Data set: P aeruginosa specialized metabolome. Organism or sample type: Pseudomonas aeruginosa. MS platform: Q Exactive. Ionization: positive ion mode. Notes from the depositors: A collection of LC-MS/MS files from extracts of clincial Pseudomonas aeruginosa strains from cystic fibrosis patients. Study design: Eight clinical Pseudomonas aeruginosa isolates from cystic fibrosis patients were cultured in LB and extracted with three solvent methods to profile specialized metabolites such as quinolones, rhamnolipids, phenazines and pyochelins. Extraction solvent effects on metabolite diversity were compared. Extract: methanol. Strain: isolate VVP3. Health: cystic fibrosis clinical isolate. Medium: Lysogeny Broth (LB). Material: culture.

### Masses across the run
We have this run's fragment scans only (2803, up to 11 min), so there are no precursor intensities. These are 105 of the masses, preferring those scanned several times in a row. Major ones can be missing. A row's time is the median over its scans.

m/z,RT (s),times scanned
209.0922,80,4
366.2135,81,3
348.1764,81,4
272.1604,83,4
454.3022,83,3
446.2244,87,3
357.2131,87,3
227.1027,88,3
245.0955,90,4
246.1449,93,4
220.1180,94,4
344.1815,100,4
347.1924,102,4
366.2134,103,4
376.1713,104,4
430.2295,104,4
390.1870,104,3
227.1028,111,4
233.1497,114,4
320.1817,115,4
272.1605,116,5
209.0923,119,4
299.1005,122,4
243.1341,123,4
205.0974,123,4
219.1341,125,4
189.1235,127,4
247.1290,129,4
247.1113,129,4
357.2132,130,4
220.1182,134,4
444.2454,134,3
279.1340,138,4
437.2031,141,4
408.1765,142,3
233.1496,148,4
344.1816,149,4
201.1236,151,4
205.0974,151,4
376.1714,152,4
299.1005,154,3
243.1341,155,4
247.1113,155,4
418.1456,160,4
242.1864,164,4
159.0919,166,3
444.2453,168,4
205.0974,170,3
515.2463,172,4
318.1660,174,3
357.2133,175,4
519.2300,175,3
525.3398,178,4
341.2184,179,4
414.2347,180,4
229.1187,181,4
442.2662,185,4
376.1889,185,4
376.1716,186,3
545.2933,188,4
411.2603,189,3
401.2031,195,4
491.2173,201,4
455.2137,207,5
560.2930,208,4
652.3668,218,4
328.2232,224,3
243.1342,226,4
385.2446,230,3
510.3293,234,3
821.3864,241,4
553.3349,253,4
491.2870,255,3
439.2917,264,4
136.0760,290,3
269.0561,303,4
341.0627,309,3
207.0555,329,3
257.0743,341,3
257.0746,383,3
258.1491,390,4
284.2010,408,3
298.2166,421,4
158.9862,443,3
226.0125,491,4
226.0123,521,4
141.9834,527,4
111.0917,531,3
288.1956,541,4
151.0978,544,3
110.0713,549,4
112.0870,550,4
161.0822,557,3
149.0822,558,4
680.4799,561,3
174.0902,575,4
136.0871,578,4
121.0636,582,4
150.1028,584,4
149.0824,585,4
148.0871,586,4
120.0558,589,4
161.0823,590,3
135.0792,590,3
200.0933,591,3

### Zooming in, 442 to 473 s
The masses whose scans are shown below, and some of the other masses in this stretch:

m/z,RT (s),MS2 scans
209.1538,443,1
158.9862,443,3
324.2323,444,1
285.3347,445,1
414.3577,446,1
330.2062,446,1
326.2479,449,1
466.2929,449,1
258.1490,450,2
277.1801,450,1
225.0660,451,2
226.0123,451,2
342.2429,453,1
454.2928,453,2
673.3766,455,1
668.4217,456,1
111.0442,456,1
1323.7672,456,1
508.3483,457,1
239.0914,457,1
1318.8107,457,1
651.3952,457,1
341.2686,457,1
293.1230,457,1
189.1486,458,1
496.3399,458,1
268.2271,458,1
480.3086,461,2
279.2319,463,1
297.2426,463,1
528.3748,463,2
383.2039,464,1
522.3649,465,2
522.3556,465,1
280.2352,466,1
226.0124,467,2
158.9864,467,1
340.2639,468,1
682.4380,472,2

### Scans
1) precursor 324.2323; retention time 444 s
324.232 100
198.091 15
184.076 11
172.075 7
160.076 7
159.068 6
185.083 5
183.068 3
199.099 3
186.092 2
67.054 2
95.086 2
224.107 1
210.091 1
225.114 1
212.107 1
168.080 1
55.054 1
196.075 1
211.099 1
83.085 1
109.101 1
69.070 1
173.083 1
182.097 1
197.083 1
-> Formula only (level 4): ion C22H30NO+; adduct uncertain.
Peak assignments:
- 55.054: C4H7+
- 67.054: C5H7+
- 69.070: C5H9+
- 83.085: C6H11+
- 95.086: C7H11+
- 109.101: C8H13+
- 159.068: C10H9NO+•
- 160.076: C10H10NO+
- 168.080: C12H10N+
- 172.075: C11H10NO+
- 182.097: C13H12N+
- 183.068: C12H9NO+•
- 184.076: C12H10NO+
- 185.083: C12H11NO+•
- 186.092: C12H12NO+
- 196.075: C13H10NO+
- 198.091: C13H12NO+
- 199.099: C13H13NO+•
- 210.091: C14H12NO+
- 212.107: C14H14NO+
- 224.107: C15H14NO+
- 324.232: C22H30NO+ (precursor)

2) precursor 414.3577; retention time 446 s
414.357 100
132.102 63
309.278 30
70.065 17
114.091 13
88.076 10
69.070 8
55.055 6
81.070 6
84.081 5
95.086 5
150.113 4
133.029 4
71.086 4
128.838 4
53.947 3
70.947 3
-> Composition C24H48NO4+; not identified further. (p = 1.00). Likely class: Fatty Acyls.
Peak assignments:
- 55.055: C4H7+
- 69.070: C5H9+
- 70.065: C4H8N+
- 71.086: C5H11+
- 81.070: C6H9+
- 84.081: C5H10N+
- 88.076: C4H10NO+
- 95.086: C7H11+
- 114.091: C6H12NO+
- 132.102: C6H14NO2+
- 150.113: C6H16NO3+
- 309.278: C20H37O2+
- 414.357: C24H48NO4+ (precursor)

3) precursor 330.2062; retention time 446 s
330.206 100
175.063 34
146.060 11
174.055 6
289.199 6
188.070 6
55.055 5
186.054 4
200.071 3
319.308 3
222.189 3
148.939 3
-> Likely formula C20H27NO3 ([M+H]+, ion C20H28NO3+). (p = 0.85). Likely class: Quinolines and derivatives.
Peak assignments:
- 55.055: C4H7+
- 146.060: C9H8NO+
- 174.055: C10H8NO2+
- 175.063: C10H9NO2+•
- 186.054: C11H8NO2+
- 188.070: C11H10NO2+
- 200.071: C12H10NO2+
- 330.206: C20H28NO3+ (precursor)
Structure candidates for C20H27NO3 [M+H]+, most likely first:
- CC(=O)CCCCCCCCCc1[nH]c2ccccc2c(=O)c1O (in silico), p=0.18
- other, p=0.82

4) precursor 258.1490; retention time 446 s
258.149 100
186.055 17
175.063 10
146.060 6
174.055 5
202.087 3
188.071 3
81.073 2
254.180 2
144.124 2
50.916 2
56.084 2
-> Likely formula C16H19NO2 ([M+H]+, ion C16H20NO2+). (p = 0.94). Likely class: Quinolines and derivatives.
Peak assignments:
- 146.060: C9H8NO+
- 174.055: C10H8NO2+ loss of C6H12
- 175.063: C10H9NO2+•
- 186.055: C11H8NO2+ loss of C5H12
- 188.071: C11H10NO2+ loss of C5H10
- 202.087: C12H12NO2+ loss of C4H8
- 258.149: C16H20NO2+ (precursor)
Structure candidates for C16H19NO2 [M+H]+, most likely first:
- CCCCCC=Cc1[nH]c2ccccc2c(=O)c1O (in silico), p=0.11
- 3-[(E)-hept-2-enyl]-1-hydroxyquinolin-4-one, CCCCC=CCc1cn(O)c2ccccc2c1=O, p=0.10
- other, p=0.79

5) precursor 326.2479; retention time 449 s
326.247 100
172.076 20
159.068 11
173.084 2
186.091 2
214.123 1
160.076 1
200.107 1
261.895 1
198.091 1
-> Likely formula C22H31NO ([M+H]+, ion C22H32NO+). (p = 0.96). Likely class: Quinolines and derivatives.
Peak assignments:
- 159.068: C10H9NO+•
- 160.076: C10H10NO+
- 172.076: C11H10NO+
- 173.084: C11H11NO+•
- 186.091: C12H12NO+
- 200.107: C13H14NO+
- 214.123: C14H16NO+
- 326.247: C22H32NO+ (precursor)

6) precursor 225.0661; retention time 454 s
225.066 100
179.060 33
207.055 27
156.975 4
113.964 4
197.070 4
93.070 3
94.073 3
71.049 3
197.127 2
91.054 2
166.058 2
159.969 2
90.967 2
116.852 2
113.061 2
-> [M+H]+ of C13H8N2O2, probably phenazine-1-carboxylic acid, O=C(O)c1cccc2nc3ccccc3nc12. (p = 0.85). Likely class: Diazanaphthalenes.
Peak assignments:
- 179.060: C12H7N2+ loss of CH2O2
- 197.070: C12H9N2O+ loss of CO
- 207.055: C13H7N2O+ loss of H2O
- 225.066: C13H9N2O2+ (precursor)
Structure candidates for C13H8N2O2 [M+H]+, most likely first:
- phenazine-1-carboxylic acid, O=C(O)c1cccc2nc3ccccc3nc12, p=0.85
- other, p=0.15

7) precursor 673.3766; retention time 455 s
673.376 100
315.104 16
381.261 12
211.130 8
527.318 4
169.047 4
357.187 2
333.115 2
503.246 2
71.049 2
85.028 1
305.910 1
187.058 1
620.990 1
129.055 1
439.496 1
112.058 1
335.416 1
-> Tentatively Rha-Rha-C10-C10, CCCCCCCC(CC(=O)O)OC(=O)CC(CCCCCCC)OC1OC(C)C(O)C(O)C1OC1OC(C)C(O)C(O)C1O or a related isomer (C32H58O13, [M+Na]+). (p = 0.64). Likely class: Fatty Acyls.
Peak assignments:
- 71.049: C4H7O+
- 85.028: C4H5O2+
- 169.047: C6H10NaO4+
- 211.130: C10H20NaO3+
- 315.104: C12H20NaO8+
- 333.115: C12H22NaO9+
- 381.261: C20H38NaO5+
- 503.246: C22H40NaO11+
- 527.318: C26H48NaO9+
- 673.376: C32H58NaO13+ (precursor)

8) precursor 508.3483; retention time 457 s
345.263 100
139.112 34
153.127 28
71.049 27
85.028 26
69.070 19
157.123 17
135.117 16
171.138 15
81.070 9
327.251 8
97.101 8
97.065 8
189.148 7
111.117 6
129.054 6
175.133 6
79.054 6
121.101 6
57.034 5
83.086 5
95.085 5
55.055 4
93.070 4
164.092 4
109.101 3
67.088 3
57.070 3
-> Likely formula C25H46O9 ([M+NH4]+, ion C25H50NO9+). (p = 0.98). Likely class: Fatty Acyls.
Peak assignments:
- 55.055: C4H7+
- 57.034: C3H5O+
- 69.070: C5H9+
- 71.049: C4H7O+
- 79.054: C6H7+
- 81.070: C6H9+
- 83.086: C6H11+
- 85.028: C4H5O2+
- 93.070: C7H9+
- 95.085: C7H11+
- 97.065: C6H9O+
- 97.101: C7H13+
- 111.117: C8H15+
- 121.101: C9H13+
- 129.054: C6H9O3+
- 135.117: C10H15+
- 139.112: C9H15O+
- 153.127: C10H17O+
- 157.123: C9H17O2+
- 171.138: C10H19O2+
- 175.133: C9H19O3+
- 189.148: C10H21O3+
- 345.263: C19H37O5+
Structure candidates for C25H46O9 [M+NH4]+, most likely first:
- CCCCCCCC(CC(=O)O)OC(=O)CC(CCCCCC)OC1OC(C)C(O)C(O)C1O, p=0.13
- CCCCCCCC(CC(=O)OC(CCCCCC)CC(=O)O)OC1OC(C)C(O)C(O)C1O (in silico), p=0.05
- other, p=0.82

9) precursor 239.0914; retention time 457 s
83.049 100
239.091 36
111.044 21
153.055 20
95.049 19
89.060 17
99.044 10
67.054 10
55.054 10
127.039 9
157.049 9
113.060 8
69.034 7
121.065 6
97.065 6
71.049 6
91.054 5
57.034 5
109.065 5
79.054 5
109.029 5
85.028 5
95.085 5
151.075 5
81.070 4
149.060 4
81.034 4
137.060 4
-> Composition C12H15O5+; not identified further. (p = 0.96).
Peak assignments:
- 55.054: C4H7+
- 57.034: C3H5O+
- 67.054: C5H7+
- 69.034: C4H5O+
- 71.049: C4H7O+
- 79.054: C6H7+
- 81.070: C6H9+
- 83.049: C5H7O+
- 85.028: C4H5O2+
- 89.060: C4H9O2+
- 91.054: C7H7+
- 95.049: C6H7O+
- 95.085: C7H11+
- 97.065: C6H9O+
- 99.044: C5H7O2+
- 109.029: C6H5O2+
- 109.065: C7H9O+
- 111.044: C6H7O2+
- 113.060: C6H9O2+
- 121.065: C8H9O+
- 127.039: C6H7O3+
- 149.060: C9H9O2+ loss of C3H6O3
- 151.075: C9H11O2+ loss of C3H4O3
- 153.055: C8H9O3+ loss of C4H6O2
- 157.049: C7H9O4+ loss of C5H6O
- 239.091: C12H15O5+ (precursor)

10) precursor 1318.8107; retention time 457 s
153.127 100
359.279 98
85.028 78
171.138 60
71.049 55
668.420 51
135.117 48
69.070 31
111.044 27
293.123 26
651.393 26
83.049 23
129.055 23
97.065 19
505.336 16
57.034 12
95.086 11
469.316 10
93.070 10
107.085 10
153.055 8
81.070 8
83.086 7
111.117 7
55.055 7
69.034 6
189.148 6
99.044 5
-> Appears at about the same time as scan 7, and the two masses fit one molecule, C32H58O13, as [M+Na]+ there and [2M+NH4]+ here. The ion is then C64H120NO26+.
Peak assignments:
- 55.055: C4H7+
- 57.034: C3H5O+
- 69.034: C4H5O+
- 69.070: C5H9+
- 71.049: C4H7O+
- 81.070: C6H9+
- 83.049: C5H7O+
- 83.086: C6H11+
- 85.028: C4H5O2+
- 93.070: C7H9+
- 95.086: C7H11+
- 97.065: C6H9O+
- 99.044: C5H7O2+
- 107.085: C8H11+
- 111.044: C6H7O2+
- 111.117: C8H15+
- 129.055: C6H9O3+
- 135.117: C10H15+
- 153.055: C8H9O3+
- 153.127: C10H17O+
- 171.138: C10H19O2+
- 189.148: C10H21O3+
- 293.123: C12H21O8+
- 359.279: C20H39O5+
- 469.316: C26H45O7+
- 505.336: C26H49O9+

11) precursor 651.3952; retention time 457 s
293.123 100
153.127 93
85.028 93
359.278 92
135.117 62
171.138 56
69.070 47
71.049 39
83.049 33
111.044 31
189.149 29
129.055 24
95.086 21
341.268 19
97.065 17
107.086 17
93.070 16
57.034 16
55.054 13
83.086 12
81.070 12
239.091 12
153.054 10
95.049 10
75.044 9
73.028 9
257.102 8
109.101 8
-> Elutes with scan 7, and the two masses fit one molecule, C32H58O13, as [M+Na]+ there and [M+H]+ here. So this ion is probably C32H59O13+.
Peak assignments:
- 55.054: C4H7+
- 57.034: C3H5O+
- 69.070: C5H9+
- 71.049: C4H7O+
- 73.028: C3H5O2+
- 75.044: C3H7O2+
- 81.070: C6H9+
- 83.049: C5H7O+
- 83.086: C6H11+
- 85.028: C4H5O2+
- 93.070: C7H9+
- 95.049: C6H7O+
- 95.086: C7H11+
- 97.065: C6H9O+
- 107.086: C8H11+
- 109.101: C8H13+
- 111.044: C6H7O2+
- 129.055: C6H9O3+
- 135.117: C10H15+
- 153.054: C8H9O3+
- 153.127: C10H17O+
- 171.138: C10H19O2+
- 189.149: C10H21O3+
- 239.091: C12H15O5+
- 257.102: C12H17O6+
- 293.123: C12H21O8+
- 341.268: C20H37O4+
- 359.278: C20H39O5+
Structure candidates for C32H58O13 [M+H]+, most likely first:
- Rha-Rha-C10-C10, CCCCCCCC(CC(=O)O)OC(=O)CC(CCCCCCC)OC1OC(C)C(O)C(O)C1OC1OC(C)C(O)C(O)C1O, p=0.20
- CCCCCCCC(CC(=O)O)OC(=O)CC(CCCCCCC)OC1OC(C)C(O)C(OC2OC(C)C(O)C(O)C2O)C1O, p=0.05
- other, p=0.75

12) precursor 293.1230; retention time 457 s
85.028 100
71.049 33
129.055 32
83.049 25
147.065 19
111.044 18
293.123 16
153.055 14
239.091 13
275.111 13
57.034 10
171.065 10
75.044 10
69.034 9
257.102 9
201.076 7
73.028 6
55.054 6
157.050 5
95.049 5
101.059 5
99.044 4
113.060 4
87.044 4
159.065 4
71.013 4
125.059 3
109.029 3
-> Composition C12H21O8+; not identified further. (p = 1.00).
Peak assignments:
- 55.054: C4H7+
- 57.034: C3H5O+
- 69.034: C4H5O+
- 71.049: C4H7O+
- 73.028: C3H5O2+
- 75.044: C3H7O2+
- 83.049: C5H7O+
- 85.028: C4H5O2+
- 95.049: C6H7O+
- 99.044: C5H7O2+
- 101.059: C5H9O2+
- 111.044: C6H7O2+
- 129.055: C6H9O3+
- 147.065: C6H11O4+
- 153.055: C8H9O3+
- 157.050: C7H9O4+
- 171.065: C8H11O4+
- 201.076: C9H13O5+ loss of C3H8O3
- 239.091: C12H15O5+ loss of 3 H2O
- 257.102: C12H17O6+ loss of 2 H2O
- 293.123: C12H21O8+ (precursor)

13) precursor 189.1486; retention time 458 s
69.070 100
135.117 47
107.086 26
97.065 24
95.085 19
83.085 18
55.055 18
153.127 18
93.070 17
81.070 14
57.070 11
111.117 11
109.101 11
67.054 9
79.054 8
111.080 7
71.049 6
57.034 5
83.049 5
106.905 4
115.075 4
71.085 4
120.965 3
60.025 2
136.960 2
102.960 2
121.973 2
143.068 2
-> Composition C10H21O3+; not identified further. (p = 1.00).
Peak assignments:
- 55.055: C4H7+
- 57.034: C3H5O+
- 57.070: C4H9+
- 67.054: C5H7+
- 69.070: C5H9+
- 71.049: C4H7O+
- 79.054: C6H7+
- 81.070: C6H9+
- 83.049: C5H7O+
- 83.085: C6H11+
- 93.070: C7H9+
- 95.085: C7H11+
- 97.065: C6H9O+
- 107.086: C8H11+
- 109.101: C8H13+
- 111.080: C7H11O+
- 111.117: C8H15+ loss of C2H6O3
- 135.117: C10H15+ loss of 3 H2O
- 153.127: C10H17O+ loss of 2 H2O

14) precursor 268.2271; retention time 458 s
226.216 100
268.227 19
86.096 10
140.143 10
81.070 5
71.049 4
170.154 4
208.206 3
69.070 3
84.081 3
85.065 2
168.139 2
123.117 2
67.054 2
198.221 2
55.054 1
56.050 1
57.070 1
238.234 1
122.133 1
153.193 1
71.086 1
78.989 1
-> Composition C16H30NO2+; not identified further. (p = 0.95).
Peak assignments:
- 71.049: C4H7O+
- 81.070: C6H9+
- 86.096: C5H12N+
- 140.143: C9H18N+
- 226.216: C14H28NO+ loss of C2H2O
- 268.227: C16H30NO2+ (precursor)

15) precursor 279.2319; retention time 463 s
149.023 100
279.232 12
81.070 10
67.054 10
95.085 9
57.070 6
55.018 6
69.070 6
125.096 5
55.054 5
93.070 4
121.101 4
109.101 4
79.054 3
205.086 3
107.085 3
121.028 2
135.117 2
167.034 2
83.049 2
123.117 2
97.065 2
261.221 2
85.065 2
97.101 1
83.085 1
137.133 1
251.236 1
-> Composition C18H31O2+; not identified further. Some main peaks are unassigned, so the spectrum may be mixed.

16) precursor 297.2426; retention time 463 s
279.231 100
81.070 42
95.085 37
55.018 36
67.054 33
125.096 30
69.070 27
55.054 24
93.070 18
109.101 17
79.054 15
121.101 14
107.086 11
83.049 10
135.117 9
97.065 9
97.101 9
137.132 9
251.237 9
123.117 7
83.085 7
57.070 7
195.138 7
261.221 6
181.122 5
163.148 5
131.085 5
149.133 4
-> Likely formula C18H32O3 ([M+H]+, ion C18H33O3+). (p = 0.96). Likely class: Fatty Acyls.
Peak assignments:
- 55.018: C3H3O+
- 55.054: C4H7+
- 57.070: C4H9+
- 67.054: C5H7+
- 69.070: C5H9+
- 79.054: C6H7+
- 81.070: C6H9+
- 83.049: C5H7O+
- 83.085: C6H11+
- 93.070: C7H9+
- 95.085: C7H11+
- 97.065: C6H9O+
- 97.101: C7H13+
- 107.086: C8H11+
- 109.101: C8H13+
- 121.101: C9H13+
- 123.117: C9H15+
- 125.096: C8H13O+
- 131.085: C10H11+
- 135.117: C10H15+
- 137.132: C10H17+
- 149.133: C11H17+
- 163.148: C12H19+
- 181.122: C11H17O2+
- 195.138: C12H19O2+
- 251.237: C17H31O+ loss of CH2O2
- 261.221: C18H29O+ loss of 2 H2O
- 279.231: C18H31O2+ loss of H2O

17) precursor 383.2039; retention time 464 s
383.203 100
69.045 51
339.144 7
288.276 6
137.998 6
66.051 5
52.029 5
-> Composition C18H32NaO7+; not identified further. Another ion of the same compound would help confirm this.

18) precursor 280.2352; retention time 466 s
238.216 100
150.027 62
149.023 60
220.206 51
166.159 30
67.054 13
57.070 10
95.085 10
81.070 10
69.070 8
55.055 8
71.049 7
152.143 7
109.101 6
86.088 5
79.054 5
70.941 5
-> Composition C18H31O2+; not identified further. The selected precursor is its M+1 isotope peak.

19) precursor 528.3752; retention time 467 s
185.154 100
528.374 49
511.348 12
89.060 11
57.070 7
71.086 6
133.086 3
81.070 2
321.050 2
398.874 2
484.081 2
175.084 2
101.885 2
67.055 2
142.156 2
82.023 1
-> [M+NH4]+ of C25H50O10; best candidate, uncertain: CCCCCCCCC(=O)OCCOCCOCCOCCOCCOCCOCCOCCO. (p = 0.66). Likely class: Fatty Acyls.
Peak assignments:
- 57.070: C4H9+
- 71.086: C5H11+
- 89.060: C4H9O2+
- 185.154: C11H21O2+
- 511.348: C25H51O10+ loss of NH3
- 528.374: C25H54NO10+ (precursor)
Structure candidates for C25H50O10 [M+NH4]+, most likely first:
- CCCCCCCCC(=O)OCCOCCOCCOCCOCCOCCOCCOCCO, p=0.66
- other, p=0.34

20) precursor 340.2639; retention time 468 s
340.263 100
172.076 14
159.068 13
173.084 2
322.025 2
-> Likely formula C23H33NO ([M+H]+, ion C23H34NO+). (p = 0.96). Likely class: Quinolines and derivatives.
Peak assignments:
- 159.068: C10H9NO+•
- 172.076: C11H10NO+
- 173.084: C11H11NO+•
- 340.263: C23H34NO+ (precursor)
Structure candidates for C23H33NO [M+H]+, most likely first:
- CCCCC=CCCCCCCCCc1cc(=O)c2ccccc2[nH]1 (in silico), p=0.14
- other, p=0.86

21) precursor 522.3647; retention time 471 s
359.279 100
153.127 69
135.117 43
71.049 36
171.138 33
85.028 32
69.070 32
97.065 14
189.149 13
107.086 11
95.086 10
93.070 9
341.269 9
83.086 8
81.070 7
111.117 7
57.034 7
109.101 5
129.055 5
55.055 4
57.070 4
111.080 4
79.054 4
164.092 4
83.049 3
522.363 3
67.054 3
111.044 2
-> [M+NH4]+ of C26H48O9: Rha-C10-C10, CCCCCCCC(CC(=O)O)OC(=O)CC(CCCCCCC)OC1OC(C)C(O)C(O)C1O, or an isomer much like it. (p = 0.94). Likely class: Fatty Acyls.
Peak assignments:
- 55.055: C4H7+
- 57.034: C3H5O+
- 57.070: C4H9+
- 69.070: C5H9+
- 71.049: C4H7O+
- 81.070: C6H9+
- 83.086: C6H11+
- 85.028: C4H5O2+
- 93.070: C7H9+
- 95.086: C7H11+
- 97.065: C6H9O+
- 107.086: C8H11+
- 109.101: C8H13+
- 111.080: C7H11O+
- 111.117: C8H15+
- 129.055: C6H9O3+
- 135.117: C10H15+
- 153.127: C10H17O+
- 171.138: C10H19O2+
- 189.149: C10H21O3+
- 341.269: C20H37O4+
- 359.279: C20H39O5+
- 522.363: C26H52NO9+ (precursor)
Structure candidates for C26H48O9 [M+NH4]+, most likely first:
- Rha-C10-C10, CCCCCCCC(CC(=O)O)OC(=O)CC(CCCCCCC)OC1OC(C)C(O)C(O)C1O, p=0.48
- CCCCCCCCCCCC(CC(=O)OC(CCC)CC(=O)O)OC1OC(C)C(O)C(O)C1O, p=0.07
- other, p=0.45

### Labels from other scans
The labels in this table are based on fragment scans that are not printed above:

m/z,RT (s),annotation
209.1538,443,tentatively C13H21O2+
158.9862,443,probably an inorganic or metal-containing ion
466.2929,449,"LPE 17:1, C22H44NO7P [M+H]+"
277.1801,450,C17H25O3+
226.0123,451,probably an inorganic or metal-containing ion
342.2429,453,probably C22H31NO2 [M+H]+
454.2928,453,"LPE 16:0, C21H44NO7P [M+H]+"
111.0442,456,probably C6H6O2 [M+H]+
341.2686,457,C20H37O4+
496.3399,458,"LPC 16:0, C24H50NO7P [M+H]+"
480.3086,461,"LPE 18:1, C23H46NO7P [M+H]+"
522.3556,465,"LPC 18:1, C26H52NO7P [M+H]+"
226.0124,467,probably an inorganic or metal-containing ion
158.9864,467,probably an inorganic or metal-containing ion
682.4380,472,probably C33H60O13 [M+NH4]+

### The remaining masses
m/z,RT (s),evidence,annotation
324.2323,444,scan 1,C22H30NO+
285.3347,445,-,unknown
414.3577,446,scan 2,C24H48NO4+
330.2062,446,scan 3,probably C20H27NO3 [M+H]+
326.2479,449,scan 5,probably C22H31NO [M+H]+
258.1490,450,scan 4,probably C16H19NO2 [M+H]+
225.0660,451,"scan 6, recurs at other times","likely phenazine-1-carboxylic acid, C13H8N2O2 [M+H]+ (perhaps background, or a peak's tail)"
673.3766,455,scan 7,"tentatively Rha-Rha-C10-C10 or an isomer, C32H58O13 [M+Na]+"
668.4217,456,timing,probably [M+NH4]+ of the molecule that gives 673.3766 (tentatively Rha-Rha-C10-C10 or an isomer)
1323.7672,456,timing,probably [2M+Na]+ of the molecule that gives 673.3766 (tentatively Rha-Rha-C10-C10 or an isomer)
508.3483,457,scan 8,probably C25H46O9 [M+NH4]+
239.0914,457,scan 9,C12H15O5+
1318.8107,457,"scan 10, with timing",probably [2M+NH4]+ of the molecule that gives 673.3766 (tentatively Rha-Rha-C10-C10 or an isomer)
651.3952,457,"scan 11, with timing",probably [M+H]+ of the molecule that gives 673.3766 (tentatively Rha-Rha-C10-C10 or an isomer)
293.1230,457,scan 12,C12H21O8+
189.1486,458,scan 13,C10H21O3+
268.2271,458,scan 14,C16H30NO2+
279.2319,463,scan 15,probably C18H31O2+ (the spectrum may be mixed)
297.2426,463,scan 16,probably C18H32O3 [M+H]+
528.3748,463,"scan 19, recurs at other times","tentatively CCCCCCCCC(=O)OCCOCCOCCOCCOCCOCCOCCOCCO, C25H50O10 [M+NH4]+, usually a lab contaminant (perhaps background, or a peak's tail)"
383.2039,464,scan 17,probably C18H32NaO7+
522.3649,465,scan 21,"Rha-C10-C10 or an isomer, C26H48O9 [M+NH4]+"
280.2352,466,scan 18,perhaps an isotope peak of C18H31O2+
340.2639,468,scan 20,probably C23H33NO [M+H]+

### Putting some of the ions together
- At 455 s, 5 masses probably come from one molecule, tentatively Rha-Rha-C10-C10 or an isomer (C32H58O13): 673.3766 [M+Na]+, 651.3952 [M+H]+, 668.4217 [M+NH4]+, 1323.7672 [2M+Na]+ and 1318.8107 [2M+NH4]+.